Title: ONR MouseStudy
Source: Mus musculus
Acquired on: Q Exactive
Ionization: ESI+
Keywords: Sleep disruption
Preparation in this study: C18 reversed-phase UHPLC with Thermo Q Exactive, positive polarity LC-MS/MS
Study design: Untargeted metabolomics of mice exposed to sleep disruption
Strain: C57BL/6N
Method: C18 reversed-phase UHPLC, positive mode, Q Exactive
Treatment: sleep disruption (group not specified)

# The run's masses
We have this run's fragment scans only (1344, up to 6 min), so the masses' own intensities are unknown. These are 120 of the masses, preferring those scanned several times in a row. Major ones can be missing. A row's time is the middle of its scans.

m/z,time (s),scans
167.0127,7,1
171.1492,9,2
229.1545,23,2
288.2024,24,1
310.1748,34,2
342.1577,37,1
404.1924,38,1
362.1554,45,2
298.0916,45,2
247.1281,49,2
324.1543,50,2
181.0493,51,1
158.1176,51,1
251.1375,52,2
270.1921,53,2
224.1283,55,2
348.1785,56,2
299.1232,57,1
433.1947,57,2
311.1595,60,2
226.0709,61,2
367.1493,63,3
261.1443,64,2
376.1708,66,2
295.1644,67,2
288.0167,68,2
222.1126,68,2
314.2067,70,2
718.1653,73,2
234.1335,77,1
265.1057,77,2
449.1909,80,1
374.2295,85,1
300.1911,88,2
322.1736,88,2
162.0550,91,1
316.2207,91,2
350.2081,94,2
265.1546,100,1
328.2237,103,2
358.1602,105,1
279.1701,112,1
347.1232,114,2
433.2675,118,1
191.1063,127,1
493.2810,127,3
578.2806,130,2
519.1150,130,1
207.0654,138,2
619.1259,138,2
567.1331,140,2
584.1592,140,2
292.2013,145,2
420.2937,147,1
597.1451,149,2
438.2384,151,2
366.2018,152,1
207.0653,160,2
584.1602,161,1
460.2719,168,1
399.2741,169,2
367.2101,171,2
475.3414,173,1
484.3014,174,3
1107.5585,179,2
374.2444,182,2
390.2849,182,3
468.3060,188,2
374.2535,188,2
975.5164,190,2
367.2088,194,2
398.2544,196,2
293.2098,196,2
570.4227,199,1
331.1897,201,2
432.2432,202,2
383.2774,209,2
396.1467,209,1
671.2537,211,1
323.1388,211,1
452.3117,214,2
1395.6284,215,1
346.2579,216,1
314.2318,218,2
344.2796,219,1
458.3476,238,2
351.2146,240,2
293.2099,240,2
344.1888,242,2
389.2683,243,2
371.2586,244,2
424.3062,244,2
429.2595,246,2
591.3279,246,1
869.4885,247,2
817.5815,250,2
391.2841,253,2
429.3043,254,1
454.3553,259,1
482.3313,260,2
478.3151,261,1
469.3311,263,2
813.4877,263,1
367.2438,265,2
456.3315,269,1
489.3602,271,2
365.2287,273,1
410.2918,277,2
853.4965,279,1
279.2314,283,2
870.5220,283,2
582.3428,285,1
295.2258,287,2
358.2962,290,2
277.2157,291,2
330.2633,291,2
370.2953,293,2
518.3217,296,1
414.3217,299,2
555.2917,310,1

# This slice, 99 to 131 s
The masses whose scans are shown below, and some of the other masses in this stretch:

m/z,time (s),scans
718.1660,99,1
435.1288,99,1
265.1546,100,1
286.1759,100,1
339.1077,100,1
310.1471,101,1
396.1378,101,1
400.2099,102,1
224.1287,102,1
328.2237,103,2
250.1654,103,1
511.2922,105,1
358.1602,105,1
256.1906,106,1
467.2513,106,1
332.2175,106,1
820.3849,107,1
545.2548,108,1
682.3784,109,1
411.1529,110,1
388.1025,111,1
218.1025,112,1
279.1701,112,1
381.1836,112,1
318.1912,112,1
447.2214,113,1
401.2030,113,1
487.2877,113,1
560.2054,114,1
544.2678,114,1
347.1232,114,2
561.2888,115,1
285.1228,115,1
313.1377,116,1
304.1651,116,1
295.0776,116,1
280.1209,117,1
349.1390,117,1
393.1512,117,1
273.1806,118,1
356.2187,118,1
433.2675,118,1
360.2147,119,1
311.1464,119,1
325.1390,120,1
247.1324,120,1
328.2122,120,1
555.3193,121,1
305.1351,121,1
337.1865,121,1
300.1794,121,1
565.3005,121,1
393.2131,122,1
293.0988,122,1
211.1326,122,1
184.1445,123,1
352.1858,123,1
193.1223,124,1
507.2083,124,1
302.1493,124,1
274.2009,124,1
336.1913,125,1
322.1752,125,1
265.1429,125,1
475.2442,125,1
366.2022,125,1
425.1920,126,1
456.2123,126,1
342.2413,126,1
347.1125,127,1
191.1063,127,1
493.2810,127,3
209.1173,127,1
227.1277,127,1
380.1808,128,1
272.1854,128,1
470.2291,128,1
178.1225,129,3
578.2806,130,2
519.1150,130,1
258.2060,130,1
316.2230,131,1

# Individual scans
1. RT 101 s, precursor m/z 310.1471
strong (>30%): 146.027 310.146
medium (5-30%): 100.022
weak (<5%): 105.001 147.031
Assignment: Formula C16H23NO3S ([M+H]+), rings plus double bonds: 6. No structure assigned.
Peaks: 310.146: C16H24NO3S+ (precursor) | 146.027: C5H8NO2S+ | 105.001: C3H5O2S+ | 100.022: C4H6NS+

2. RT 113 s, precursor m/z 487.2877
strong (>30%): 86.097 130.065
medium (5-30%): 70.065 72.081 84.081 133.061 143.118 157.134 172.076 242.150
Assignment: Ion C21H39N6O7+, likely [M+H]+ of C21H38N6O7; structure open.
Peaks: 242.150: C11H20N3O3+ | 172.076: C11H10NO+ | 157.134: C8H17N2O+ | 143.118: C7H15N2O+ | 133.061: C4H9N2O3+ | 130.065: C9H8N+ | 86.097: C5H12N+ | 84.081: C5H10N+ | 72.081: C4H10N+ | 70.065: C4H8N+

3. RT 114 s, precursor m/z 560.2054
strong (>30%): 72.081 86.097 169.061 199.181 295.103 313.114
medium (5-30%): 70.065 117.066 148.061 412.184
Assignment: Tentative composition C25H35N3NaO8S+. This ion alone may not settle the call.
Peaks: 199.181: C11H23N2O+ | 169.061: C7H9N2O3+ | 148.061: C5H10NO4+ | 117.066: C4H9N2O2+ | 86.097: C5H12N+ | 72.081: C4H10N+ | 70.065: C4H8N+

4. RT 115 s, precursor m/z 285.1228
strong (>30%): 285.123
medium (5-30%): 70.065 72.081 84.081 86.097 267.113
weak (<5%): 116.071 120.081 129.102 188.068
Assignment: Composition C16H17N2O3+; not identified further. This scan alone may not settle the call.
Peaks: 285.123: C16H17N2O3+ (precursor) | 267.113: C16H15N2O2+ loss of H2O | 120.081: C8H10N+ | 116.071: C5H10NO2+ | 84.081: C5H10N+ | 72.081: C4H10N+ | 70.065: C4H8N+

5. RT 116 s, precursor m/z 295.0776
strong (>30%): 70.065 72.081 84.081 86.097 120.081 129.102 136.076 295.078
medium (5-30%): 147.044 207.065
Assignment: Ion C10H19N2O4S2+, likely [M+H]+ of C10H18N2O4S2; structure open. This scan alone may not settle the call.
Possible structures for C10H18N2O4S2 [M+H]+ (probability): CCC(C)C1=NC(C(=O)NCCS(=O)(=O)O)CS1: 0.34 | none of these: 0.66
Peaks: 295.078: C10H19N2O4S2+ (precursor) | 147.044: C9H7O2+ | 136.076: C8H10NO+ | 129.102: C6H13N2O+ | 120.081: C8H10N+ | 86.097: C5H12N+ | 84.081: C5H10N+ | 72.081: C4H10N+ | 70.065: C4H8N+

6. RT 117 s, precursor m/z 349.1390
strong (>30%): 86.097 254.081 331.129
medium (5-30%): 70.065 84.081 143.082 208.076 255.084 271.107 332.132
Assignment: Mass differences fit H2O to 331.129. Tentative formulas, best first: C17H21N2O6+, score 0.90. The first would be C17H20N2O6 as [M+H]+. If C17H21N2O6+: assigned ions: 331.129 C17H19N2O5+, 271.107 C15H15N2O3+, 254.081 C15H12NO3+, 208.076 C14H10NO+, 143.082 C6H11N2O2+, 86.097 C5H12N+, 84.081 C5H10N+, 70.065 C4H8N+.

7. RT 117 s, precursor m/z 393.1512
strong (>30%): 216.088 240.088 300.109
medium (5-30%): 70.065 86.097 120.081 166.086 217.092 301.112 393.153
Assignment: Tentatively COC(=O)NC(C(=O)OC)C(O)Cc1c(C)nc2n(C)c3nc[nH]c3c(=O)n12 (C16H20N6O6, [M+H]+). Likely class: Carboxylic acids and derivatives.
Possible structures for C16H20N6O6 [M+H]+ (probability): COC(=O)NC(C(=O)OC)C(O)Cc1c(C)nc2n(C)c3nc[nH]c3c(=O)n12: 0.64 | COC(=O)NC(CC(O)c1c(C)nc2n(C)c3nc[nH]c3c(=O)n12)C(=O)OC (in silico): 0.03 | none of these: 0.33
Peaks: 393.153: C16H21N6O6+ (precursor) | 300.109: C14H14N5O3+ loss of C2H7NO3 | 240.088: C12H10N5O+ | 216.088: C10H10N5O+ | 166.086: C9H12NO2+ | 120.081: C8H10N+ | 86.097: C5H12N+ | 70.065: C4H8N+

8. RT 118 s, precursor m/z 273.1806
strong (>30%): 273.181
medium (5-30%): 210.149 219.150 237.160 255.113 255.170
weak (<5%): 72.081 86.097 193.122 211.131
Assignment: Tentative composition C13H25N2O4+. This scan alone may not settle the call.
Peaks: 273.181: C13H25N2O4+ (precursor) | 255.170: C13H23N2O3+ loss of H2O | 237.160: C13H21N2O2+ loss of 2 H2O | 219.150: C13H19N2O+ loss of 3 H2O | 210.149: C12H20NO2+ loss of CH5NO2 | 193.122: C12H17O2+ | 86.097: C5H12N+ | 72.081: C4H10N+

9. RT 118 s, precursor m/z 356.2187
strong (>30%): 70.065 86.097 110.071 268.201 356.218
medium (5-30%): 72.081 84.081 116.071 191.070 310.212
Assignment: Tentative composition C17H30N3O5+.
Peaks: 356.218: C17H30N3O5+ (precursor) | 310.212: C16H28N3O3+ loss of CH2O2 | 268.201: C14H26N3O2+ loss of C3H4O3 | 191.070: C11H11O3+ | 116.071: C5H10NO2+ | 110.071: C5H8N3+ | 86.097: C5H12N+ | 84.081: C5H10N+ | 72.081: C4H10N+ | 70.065: C4H8N+

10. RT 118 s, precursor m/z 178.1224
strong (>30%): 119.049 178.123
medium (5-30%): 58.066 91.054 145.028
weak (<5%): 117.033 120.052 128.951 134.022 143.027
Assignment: Composition C11H16NO+; not identified further. This scan alone may not settle the call.
Possible structures for C11H16NO [M]+ (probability): (3-formylphenyl)methyl-trimethylazanium, C[N+](C)(C)Cc1cccc(C=O)c1: 0.07 | (2-formylphenyl)methyl-trimethylazanium, C[N+](C)(C)Cc1ccccc1C=O: 0.04 | none of these: 0.89
Peaks: 178.123: C11H16NO+ (precursor) | 119.049: C8H7O+ loss of C3H9N | 91.054: C7H7+ loss of C4H9NO | 58.066: C3H8N+

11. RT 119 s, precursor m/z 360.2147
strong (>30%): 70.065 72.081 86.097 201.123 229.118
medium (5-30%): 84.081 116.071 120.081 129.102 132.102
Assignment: Tentative composition C16H30N3O6+. This scan alone may not settle the call.
Possible structures for C16H29N3O6 [M+H]+ (probability): Glu-Ile-Val, CCC(C)C(NC(=O)C(N)CCC(=O)O)C(=O)NC(C(=O)O)C(C)C: 0.19 | Glu-Leu-Val, CC(C)CC(NC(=O)C(N)CCC(=O)O)C(=O)NC(C(=O)O)C(C)C: 0.05 | none of these: 0.76
Peaks: 229.118: C10H17N2O4+ | 201.123: C9H17N2O3+ | 132.102: C6H14NO2+ | 129.102: C6H13N2O+ | 120.081: C8H10N+ | 116.071: C5H10NO2+ | 86.097: C5H12N+ | 84.081: C5H10N+ | 72.081: C4H10N+ | 70.065: C4H8N+

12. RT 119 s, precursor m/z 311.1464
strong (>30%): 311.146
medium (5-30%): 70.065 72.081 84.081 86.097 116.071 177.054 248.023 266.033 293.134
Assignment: Tentative composition C12H19N6O4+. This spectrum alone may not be enough to confirm it.
Peaks: 311.146: C12H19N6O4+ (precursor) | 116.071: C5H10NO2+ | 86.097: C5H12N+ | 84.081: C5H10N+ | 72.081: C4H10N+ | 70.065: C4H8N+

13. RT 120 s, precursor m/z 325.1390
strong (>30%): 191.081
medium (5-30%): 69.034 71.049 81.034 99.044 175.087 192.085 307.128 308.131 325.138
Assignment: [M+H]+ of C15H20N2O6, probably Quinoxalinedione + 2Methyl +, Cc1cc2[nH]c(=O)c(=O)n(CC(O)C(O)C(O)CO)c2cc1C. Likely class: Diazanaphthalenes.
Possible structures for C15H20N2O6 [M+H]+ (probability): Quinoxalinedione + 2Methyl +, Cc1cc2[nH]c(=O)c(=O)n(CC(O)C(O)C(O)CO)c2cc1C: 0.83 | none of these: 0.17
Peaks: 325.138: C15H21N2O6+ (precursor) | 307.128: C15H19N2O5+ loss of H2O | 191.081: C10H11N2O2+ from *n1c(=O)c(=O)[nH]c2cc(C)c(C)cc21 | 175.087: C10H11N2O+ | 99.044: C5H7O2+ | 81.034: C5H5O+ | 71.049: C4H7O+ | 69.034: C4H5O+

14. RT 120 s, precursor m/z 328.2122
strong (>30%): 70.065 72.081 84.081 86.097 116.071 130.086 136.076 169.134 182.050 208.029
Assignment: Small ions: 169.134 C9H17N2O+, 136.076 C8H10NO+, 130.086 C6H12NO2+, 116.071 C5H10NO2+, 86.097 C5H12N+, 84.081 C5H10N+, 72.081 C4H10N+, 70.065 C4H8N+. Possible markers: 136.076 (tyrosine immonium), 86.097 (leucine or isoleucine immonium), 84.081 (lysine or pipecolate immonium).

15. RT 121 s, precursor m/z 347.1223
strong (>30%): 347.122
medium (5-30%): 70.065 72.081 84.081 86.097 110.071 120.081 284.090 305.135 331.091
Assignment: [M+Na]+ of C15H20N2O6, probably Quinoxalinedione + 2Methyl +, Cc1cc2[nH]c(=O)c(=O)n(CC(O)C(O)C(O)CO)c2cc1C. Likely class: Diazanaphthalenes. This ion alone may not settle the call.
Peaks: 347.122: C15H20N2NaO6+ (precursor) | 331.091: C14H16N2NaO6+ loss of CH4 | 284.090: C14H15NNaO4+ loss of CH5NO2 | 120.081: C8H10N+ | 86.097: C5H12N+ | 84.081: C5H10N+ | 72.081: C4H10N+ | 70.065: C4H8N+

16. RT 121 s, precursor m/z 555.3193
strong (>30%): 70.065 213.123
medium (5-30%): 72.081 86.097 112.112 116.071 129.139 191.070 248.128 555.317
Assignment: Tentative composition C30H43N4O6+.
Possible structures for C30H42N4O6 [M+H]+ (probability): COc1ccc(C=CC(=O)N(CCCN)CCCCN(CCCN)C(=O)C=Cc2ccc(O)c(O)c2)cc1OC (in silico): 0.07 | COc1ccc(C=CC(=O)NCCCNCCCCNCCCNC(=O)C=Cc2ccc(O)c(O)c2)cc1OC (in silico): 0.03 | none of these: 0.90
Peaks: 555.317: C30H43N4O6+ (precursor) | 248.128: C14H18NO3+ | 213.123: C10H17N2O3+ | 191.070: C11H11O3+ | 129.139: C7H17N2+ | 116.071: C5H10NO2+ | 112.112: C7H14N+ | 86.097: C5H12N+ | 72.081: C4H10N+ | 70.065: C4H8N+

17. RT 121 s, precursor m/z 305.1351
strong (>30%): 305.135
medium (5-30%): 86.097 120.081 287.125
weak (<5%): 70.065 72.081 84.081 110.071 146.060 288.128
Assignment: Mass differences fit H2O to 287.125. Tentative formulas, best first: C13H17N6O3+, score 0.82; C12H21N2O7+, score 0.17. The first would be C13H16N6O3 as [M+H]+. If C13H17N6O3+: fragment formulas: 287.125 C13H15N6O2+, 146.060 C9H8NO+, 120.081 C8H10N+, 110.071 C5H8N3+, 86.097 C5H12N+, 84.081 C5H10N+, 72.081 C4H10N+, 70.065 C4H8N+.

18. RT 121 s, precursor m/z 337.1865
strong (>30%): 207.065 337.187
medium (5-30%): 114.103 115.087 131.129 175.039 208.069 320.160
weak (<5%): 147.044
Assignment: Tentatively Sinapoylagmatine, COc1cc(C=CC(=O)NCCCCN=C(N)N)cc(OC)c1O (C16H24N4O4, [M+H]+). Likely class: Cinnamic acids and derivatives.
Possible structures for C16H24N4O4 [M+H]+ (probability): Sinapoylagmatine, COc1cc(C=CC(=O)NCCCCN=C(N)N)cc(OC)c1O: 0.64 | none of these: 0.36
Peaks: 337.187: C16H25N4O4+ (precursor) | 320.160: C16H22N3O4+ loss of NH3 | 207.065: C11H11O4+ | 175.039: C10H7O3+ | 147.044: C9H7O2+ | 131.129: C5H15N4+ | 115.087: C5H11N2O+ | 114.103: C5H12N3+

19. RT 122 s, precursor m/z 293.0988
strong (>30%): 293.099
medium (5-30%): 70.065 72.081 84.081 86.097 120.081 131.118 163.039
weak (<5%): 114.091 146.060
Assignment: Small ions: 131.118 C6H15N2O+, 86.097 C5H12N+, 84.081 C5H10N+, 72.081 C4H10N+, 70.065 C4H8N+. Possible markers: 86.097 (leucine or isoleucine immonium), 84.081 (lysine or pipecolate immonium), 70.065 (proline immonium).

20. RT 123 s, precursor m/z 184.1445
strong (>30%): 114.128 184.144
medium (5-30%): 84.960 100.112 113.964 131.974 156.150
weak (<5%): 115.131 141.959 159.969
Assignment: Tentative composition C9H18N3O+.
Possible structures for C9H17N3O [M+H]+ (probability): CCCCCC1C(=O)N=C(N)N1C (in silico): 0.12 | none of these: 0.88
Peaks: 184.144: C9H18N3O+ (precursor) | 156.150: C8H18N3+ loss of CO | 114.128: C7H16N+ loss of C2H2N2O | 100.112: C6H14N+ loss of C3H4N2O

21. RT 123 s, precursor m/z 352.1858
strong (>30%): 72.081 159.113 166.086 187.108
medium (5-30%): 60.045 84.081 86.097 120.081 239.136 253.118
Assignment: [M+H]+ of C17H25N3O5; a weak lead is Val-Ser-Phe, CC(C)C(N)C(=O)NC(CO)C(=O)NC(Cc1ccccc1)C(=O)O or something close to it. Likely class: Polypeptides.
Peaks: 253.118: C12H17N2O4+ loss of C5H9NO | 187.108: C8H15N2O3+ | 166.086: C9H12NO2+ | 159.113: C7H15N2O2+ | 120.081: C8H10N+ | 86.097: C5H12N+ | 84.081: C5H10N+ | 72.081: C4H10N+ | 60.045: C2H6NO+

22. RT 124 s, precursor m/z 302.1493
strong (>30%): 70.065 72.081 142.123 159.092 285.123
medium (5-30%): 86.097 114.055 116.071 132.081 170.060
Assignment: [M+H]+ of C16H19N3O3; probably trp-pro, NC(Cc1c[nH]c2ccccc12)C(=O)N1CCCC1C(=O)O or a near isomer. Likely class: Carboxylic acids and derivatives.
Peaks: 285.123: C16H17N2O3+ loss of NH3 | 170.060: C11H8NO+ | 159.092: C10H11N2+ | 142.123: C8H16NO+ | 132.081: C9H10N+ | 116.071: C5H10NO2+ | 114.055: C5H8NO2+ | 86.097: C5H12N+ | 72.081: C4H10N+ | 70.065: C4H8N+

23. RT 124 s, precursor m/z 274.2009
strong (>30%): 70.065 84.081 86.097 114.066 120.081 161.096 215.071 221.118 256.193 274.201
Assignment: Ion C14H28NO4+, likely [M+H]+ of C14H27NO4; structure open.
Peaks: 274.201: C14H28NO4+ (precursor) | 161.096: C11H13O+ | 120.081: C8H10N+ | 86.097: C5H12N+ | 84.081: C5H10N+ | 70.065: C4H8N+

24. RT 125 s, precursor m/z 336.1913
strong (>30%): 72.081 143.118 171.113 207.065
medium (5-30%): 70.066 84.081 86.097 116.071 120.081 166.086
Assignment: [M+H]+ of C17H25N3O4; a weak lead is Ala-Val-Phe, CC(N)C(=O)NC(C(=O)NC(Cc1ccccc1)C(=O)O)C(C)C or something close to it. Likely class: Polypeptides.
Possible structures for C17H25N3O4 [M+H]+ (probability): Ala-Val-Phe, CC(N)C(=O)NC(C(=O)NC(Cc1ccccc1)C(=O)O)C(C)C: 0.25 | Val-Ala-Phe, CC(NC(=O)C(N)C(C)C)C(=O)NC(Cc1ccccc1)C(=O)O: 0.07 | none of these: 0.68
Peaks: 207.065: C11H11O4+ | 171.113: C8H15N2O2+ | 166.086: C9H12NO2+ | 143.118: C7H15N2O+ | 120.081: C8H10N+ | 116.071: C5H10NO2+ | 86.097: C5H12N+ | 84.081: C5H10N+ | 72.081: C4H10N+ | 70.066: C4H8N+

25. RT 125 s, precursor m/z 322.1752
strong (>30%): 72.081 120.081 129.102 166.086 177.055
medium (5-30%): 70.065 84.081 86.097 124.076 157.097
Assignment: [M+H]+ of C16H23N3O4; a weak lead is Val-Gly-Phe, CC(C)C(N)C(=O)NCC(=O)NC(Cc1ccccc1)C(=O)O or something close to it. Likely class: Polypeptides.
Peaks: 177.055: C10H9O3+ | 166.086: C9H12NO2+ | 157.097: C7H13N2O2+ | 129.102: C6H13N2O+ | 124.076: C7H10NO+ | 120.081: C8H10N+ | 86.097: C5H12N+ | 84.081: C5H10N+ | 72.081: C4H10N+ | 70.065: C4H8N+

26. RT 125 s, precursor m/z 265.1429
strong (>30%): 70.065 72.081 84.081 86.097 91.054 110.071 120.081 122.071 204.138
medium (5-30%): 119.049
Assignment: Small ions: 120.081 C8H10N+, 110.071 C5H8N3+, 91.054 C7H7+, 86.097 C5H12N+, 84.081 C5H10N+, 72.081 C4H10N+, 70.065 C4H8N+. Possible markers: 120.081 (phenylalanine immonium), 110.071 (histidine immonium), 91.054 (benzyl or tropylium).

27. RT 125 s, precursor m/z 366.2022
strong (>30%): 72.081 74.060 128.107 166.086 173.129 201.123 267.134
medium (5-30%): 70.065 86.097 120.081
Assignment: Ion C18H28N3O5+, likely [M+H]+ of C18H27N3O5; structure open. Likely class: Polypeptides.
Possible structures for C18H27N3O5 [M+H]+ (probability): Val-Thr-Phe, CC(C)C(N)C(=O)NC(C(=O)NC(Cc1ccccc1)C(=O)O)C(C)O: 0.26 | Thr-Val-Phe, CC(C)C(NC(=O)C(N)C(C)O)C(=O)NC(Cc1ccccc1)C(=O)O: 0.08 | none of these: 0.66
Peaks: 267.134: C13H19N2O4+ loss of C5H9NO | 201.123: C9H17N2O3+ | 173.129: C8H17N2O2+ | 166.086: C9H12NO2+ | 128.107: C7H14NO+ | 120.081: C8H10N+ | 86.097: C5H12N+ | 74.060: C3H8NO+ | 72.081: C4H10N+ | 70.065: C4H8N+

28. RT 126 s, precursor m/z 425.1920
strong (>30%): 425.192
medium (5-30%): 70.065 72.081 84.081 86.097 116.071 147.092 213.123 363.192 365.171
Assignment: Tentative composition C20H29N2O8+. This scan alone may not settle the call.
Possible structures for C20H28N2O8 [M+H]+ (probability): O=C(CNC(Cc1ccccc1)C(=O)N1CCCC1C(=O)O)C(O)C(O)C(O)CO (in silico): 0.07 | O=C(O)C1CCCN1C(=O)C(Cc1ccccc1)NCC1(O)OC(CO)C(O)C1O (in silico): 0.03 | none of these: 0.90
Peaks: 425.192: C20H29N2O8+ (precursor) | 365.171: C18H25N2O6+ loss of C2H4O2 | 363.192: C19H27N2O5+ loss of CH2O3 | 213.123: C10H17N2O3+ | 147.092: C9H11N2+ | 116.071: C5H10NO2+ | 86.097: C5H12N+ | 84.081: C5H10N+ | 72.081: C4H10N+ | 70.065: C4H8N+

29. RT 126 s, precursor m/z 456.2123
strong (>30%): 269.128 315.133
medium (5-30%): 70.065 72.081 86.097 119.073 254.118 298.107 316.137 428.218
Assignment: [M+H]+ of C24H29N3O6; a weak lead is Renieramide, CC(C)CC1NC(=O)C(N)Cc2ccc(O)c(c2)Oc2ccc(cc2)CC(C(=O)O)NC1=O or something close to it. Likely class: Carboxylic acids and derivatives.
Possible structures for C24H29N3O6 [M+H]+ (probability): Renieramide, CC(C)CC1NC(=O)C(N)Cc2ccc(O)c(c2)Oc2ccc(cc2)CC(C(=O)O)NC1=O: 0.41 | CCC(C)C1NC(=O)C(N)Cc2ccc(O)c(c2)Oc2ccc(cc2)CC(C(=O)O)NC1=O (in silico): 0.03 | none of these: 0.56
Peaks: 428.218: C23H30N3O5+ loss of CO | 315.133: C17H19N2O4+ | 298.107: C17H16NO4+ | 269.128: C16H17N2O2+ | 254.118: C16H16NO2+ | 119.073: C8H9N+• | 86.097: C5H12N+ | 72.081: C4H10N+ | 70.065: C4H8N+

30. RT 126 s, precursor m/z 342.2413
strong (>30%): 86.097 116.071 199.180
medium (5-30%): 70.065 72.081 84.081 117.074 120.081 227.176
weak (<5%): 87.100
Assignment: Small ions: 120.081 C8H10N+, 116.071 C5H10NO2+, 86.097 C5H12N+, 84.081 C5H10N+, 72.081 C4H10N+, 70.065 C4H8N+. Possible markers: 86.097 (leucine or isoleucine immonium), 70.065 (proline immonium).

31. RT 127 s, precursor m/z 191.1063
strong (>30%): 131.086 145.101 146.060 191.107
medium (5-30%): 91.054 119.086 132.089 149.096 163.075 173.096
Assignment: Composition C12H15O2+; not identified further. This scan alone may not settle the call.
Peaks: 191.107: C12H15O2+ (precursor) | 173.096: C12H13O+ loss of H2O | 163.075: C10H11O2+ loss of C2H4 | 149.096: C10H13O+ loss of C2H2O | 145.101: C11H13+ loss of CH2O2 | 131.086: C10H11+ loss of C2H4O2 | 119.086: C9H11+ loss of C3H4O2 | 91.054: C7H7+

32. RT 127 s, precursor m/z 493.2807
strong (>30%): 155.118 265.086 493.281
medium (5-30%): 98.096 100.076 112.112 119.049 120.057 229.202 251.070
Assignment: [M+H]+ of C28H36N4O4; a weak lead is O=C1C2c3cc(ccc3OC2c2ccc(O)cc2)C2CC(O)=NCCCN1CCCCNCCCN2 or something close to it. Likely class: 2-arylbenzofuran flavonoids.
Possible structures for C28H36N4O4 [M+H]+ (probability): O=C1C2c3cc(ccc3OC2c2ccc(O)cc2)C2CC(O)=NCCCN1CCCCNCCCN2: 0.35 | O=C1CC2NCCCNCCCCN(CCCN1)C(=O)C=Cc1ccc(O)c(c1)Oc1ccc2cc1: 0.12 | O=C1CC2NCCCNCCCCN(CCCN1)C(=O)C1c3c(cccc32)OC1c1ccc(O)cc1: 0.11 | O=C1CC2NCCCCNCCCN(CCCN1)C(=O)C1c3cc2ccc3OC1c1ccc(O)cc1: 0.06 | none of these: 0.36
Peaks: 493.281: C28H37N4O4+ (precursor) | 265.086: C17H13O3+ | 251.070: C16H11O3+ | 229.202: C11H25N4O+ | 155.118: C8H15N2O+ | 120.057: C8H8O+• | 119.049: C8H7O+ | 112.112: C7H14N+ | 100.076: C5H10NO+ | 98.096: C6H12N+

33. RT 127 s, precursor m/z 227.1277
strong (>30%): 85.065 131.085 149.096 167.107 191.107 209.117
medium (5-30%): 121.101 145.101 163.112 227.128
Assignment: Tentative: 12-hydroxyjasmonic acid (C12H18O4, [M+H]+), O=C(O)CC1CCC(=O)C1CC=CCCO, or a close isomer. Belongs to Lipids and lipid-like molecules > Fatty Acyls.
Peaks: 227.128: C12H19O4+ (precursor) | 209.117: C12H17O3+ loss of H2O | 191.107: C12H15O2+ loss of 2 H2O | 167.107: C10H15O2+ loss of C2H4O2 | 163.112: C11H15O+ loss of CH2O2 + H2O | 149.096: C10H13O+ loss of C2H6O3 | 145.101: C11H13+ | 131.085: C10H11+ | 85.065: C5H9O+

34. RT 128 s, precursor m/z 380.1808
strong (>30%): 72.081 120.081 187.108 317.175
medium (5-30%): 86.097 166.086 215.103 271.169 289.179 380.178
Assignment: [M+H]+ of C18H25N3O6; probably Asp-Val-Phe, CC(C)C(NC(=O)C(N)CC(=O)O)C(=O)NC(Cc1ccccc1)C(=O)O or a near isomer. Likely class: Polypeptides.
Peaks: 380.178: C18H26N3O6+ (precursor) | 317.175: C17H23N3O3+• | 289.179: C16H23N3O2+• | 271.169: C16H21N3O+• | 215.103: C9H15N2O4+ | 187.108: C8H15N2O3+ | 166.086: C9H12NO2+ | 120.081: C8H10N+ | 86.097: C5H12N+ | 72.081: C4H10N+

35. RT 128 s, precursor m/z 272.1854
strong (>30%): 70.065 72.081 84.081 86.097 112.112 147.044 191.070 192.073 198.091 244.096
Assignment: Tentative composition C14H26NO4+. This scan alone may not settle the call.
Peaks: 147.044: C9H7O2+ | 112.112: C7H14N+ | 86.097: C5H12N+ | 84.081: C5H10N+ | 72.081: C4H10N+ | 70.065: C4H8N+

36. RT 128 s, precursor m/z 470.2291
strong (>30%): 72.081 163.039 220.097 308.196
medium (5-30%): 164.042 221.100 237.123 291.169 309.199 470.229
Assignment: [M+H]+ of C25H31N3O6; a weak lead is NCCCN(CCCCNC(=O)C=Cc1ccc(O)c(O)c1)C(=O)C=Cc1ccc(O)c(O)c1 or something close to it.
Peaks: 470.229: C25H32N3O6+ (precursor) | 308.196: C16H26N3O3+ | 291.169: C16H23N2O3+ | 237.123: C12H17N2O3+ | 220.097: C12H14NO3+ | 163.039: C9H7O3+ | 72.081: C4H10N+

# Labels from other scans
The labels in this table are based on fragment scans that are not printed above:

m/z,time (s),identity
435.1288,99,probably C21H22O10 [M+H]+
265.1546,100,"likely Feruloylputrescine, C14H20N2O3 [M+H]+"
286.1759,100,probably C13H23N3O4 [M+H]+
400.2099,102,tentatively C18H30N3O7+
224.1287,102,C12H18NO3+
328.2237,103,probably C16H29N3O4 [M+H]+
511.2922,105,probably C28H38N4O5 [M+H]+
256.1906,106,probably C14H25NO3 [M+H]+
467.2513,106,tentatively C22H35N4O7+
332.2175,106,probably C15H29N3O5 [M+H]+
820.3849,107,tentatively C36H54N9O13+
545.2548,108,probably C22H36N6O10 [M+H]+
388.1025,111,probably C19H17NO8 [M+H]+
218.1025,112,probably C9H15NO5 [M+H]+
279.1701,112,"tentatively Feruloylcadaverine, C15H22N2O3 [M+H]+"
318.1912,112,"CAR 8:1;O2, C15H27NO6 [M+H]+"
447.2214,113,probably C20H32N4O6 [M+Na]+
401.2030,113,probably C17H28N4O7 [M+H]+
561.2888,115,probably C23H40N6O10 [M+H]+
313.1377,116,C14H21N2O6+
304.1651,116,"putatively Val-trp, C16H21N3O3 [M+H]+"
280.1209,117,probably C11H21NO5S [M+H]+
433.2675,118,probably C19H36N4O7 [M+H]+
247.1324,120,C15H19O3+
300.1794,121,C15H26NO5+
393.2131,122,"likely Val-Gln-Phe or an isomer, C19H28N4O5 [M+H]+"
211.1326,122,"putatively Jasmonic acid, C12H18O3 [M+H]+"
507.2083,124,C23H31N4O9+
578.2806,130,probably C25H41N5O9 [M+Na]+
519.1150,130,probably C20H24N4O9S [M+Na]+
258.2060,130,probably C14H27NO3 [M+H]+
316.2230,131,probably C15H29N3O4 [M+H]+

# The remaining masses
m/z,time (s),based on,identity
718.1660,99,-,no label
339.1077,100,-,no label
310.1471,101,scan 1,probably C16H23NO3S [M+H]+
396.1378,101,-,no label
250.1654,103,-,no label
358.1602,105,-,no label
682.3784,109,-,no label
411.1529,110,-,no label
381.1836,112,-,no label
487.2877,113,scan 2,probably C21H38N6O7 [M+H]+
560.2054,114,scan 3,tentatively C25H35N3NaO8S+
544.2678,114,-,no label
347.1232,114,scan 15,"likely Quinoxalinedione + 2Methyl +, C15H20N2O6 [M+Na]+"
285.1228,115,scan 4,probably C16H17N2O3+
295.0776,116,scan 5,probably C10H18N2O4S2 [M+H]+
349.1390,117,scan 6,no label
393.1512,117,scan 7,"tentatively COC(=O)NC(C(=O)OC)C(O)Cc1c(C)nc2n(C)c3nc[nH]c3c(=O)n12, C16H20N6O6 [M+H]+"
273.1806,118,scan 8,tentatively C13H25N2O4+
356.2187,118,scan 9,tentatively C17H30N3O5+
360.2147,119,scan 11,tentatively C16H30N3O6+
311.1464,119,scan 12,tentatively C12H19N6O4+
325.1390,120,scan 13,"likely Quinoxalinedione + 2Methyl +, C15H20N2O6 [M+H]+"
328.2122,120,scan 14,no label
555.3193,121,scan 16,tentatively C30H43N4O6+
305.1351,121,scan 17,no label
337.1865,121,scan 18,"tentatively Sinapoylagmatine, C16H24N4O4 [M+H]+"
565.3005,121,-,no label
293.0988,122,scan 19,no label
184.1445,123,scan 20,tentatively C9H18N3O+
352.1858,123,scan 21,"tentatively Val-Ser-Phe or an isomer, C17H25N3O5 [M+H]+"
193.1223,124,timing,probably [M+H-H2O]+ of the molecule that gives 211.1326 (putatively Jasmonic acid)
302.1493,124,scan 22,"likely trp-pro or an isomer, C16H19N3O3 [M+H]+"
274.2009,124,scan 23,probably C14H27NO4 [M+H]+
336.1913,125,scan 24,"tentatively Ala-Val-Phe or an isomer, C17H25N3O4 [M+H]+"
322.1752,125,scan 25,"tentatively Val-Gly-Phe or an isomer, C16H23N3O4 [M+H]+"
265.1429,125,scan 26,no label
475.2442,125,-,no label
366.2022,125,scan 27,probably C18H27N3O5 [M+H]+
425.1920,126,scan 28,tentatively C20H29N2O8+
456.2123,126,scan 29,"tentatively Renieramide or an isomer, C24H29N3O6 [M+H]+"
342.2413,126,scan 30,no label
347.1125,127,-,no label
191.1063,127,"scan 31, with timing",probably [M+H-2H2O]+ of the molecule that gives 227.1277 (tentatively 12-hydroxyjasmonic acid or an isomer)
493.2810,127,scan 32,"tentatively O=C1C2c3cc(ccc3OC2c2ccc(O)cc2)C2CC(O)=NCCCN1CCCCNCCCN2 or an isomer, C28H36N4O4 [M+H]+"
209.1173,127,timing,probably [M+H-H2O]+ of the molecule that gives 227.1277 (tentatively 12-hydroxyjasmonic acid or an isomer)
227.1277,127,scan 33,"tentatively 12-hydroxyjasmonic acid or an isomer, C12H18O4 [M+H]+"
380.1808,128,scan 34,"likely Asp-Val-Phe or an isomer, C18H25N3O6 [M+H]+"
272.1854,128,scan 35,tentatively C14H26NO4+
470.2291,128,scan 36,"tentatively NCCCN(CCCCNC(=O)C=Cc1ccc(O)c(O)c1)C(=O)C=Cc1ccc(O)c(O)c1 or an isomer, C25H31N3O6 [M+H]+"
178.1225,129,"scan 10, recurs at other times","probably C11H16NO+ (perhaps background, or a peak's tail)"

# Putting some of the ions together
- At 122 s, 2 masses probably come from one molecule, putatively Jasmonic acid (C12H18O3): 211.1326 [M+H]+ and 193.1223 [M+H-H2O]+.
- At 127 s, 3 masses probably come from one molecule, tentatively 12-hydroxyjasmonic acid or an isomer (C12H18O4): 227.1277 [M+H]+, 209.1173 [M+H-H2O]+ and 191.1063 [M+H-2H2O]+.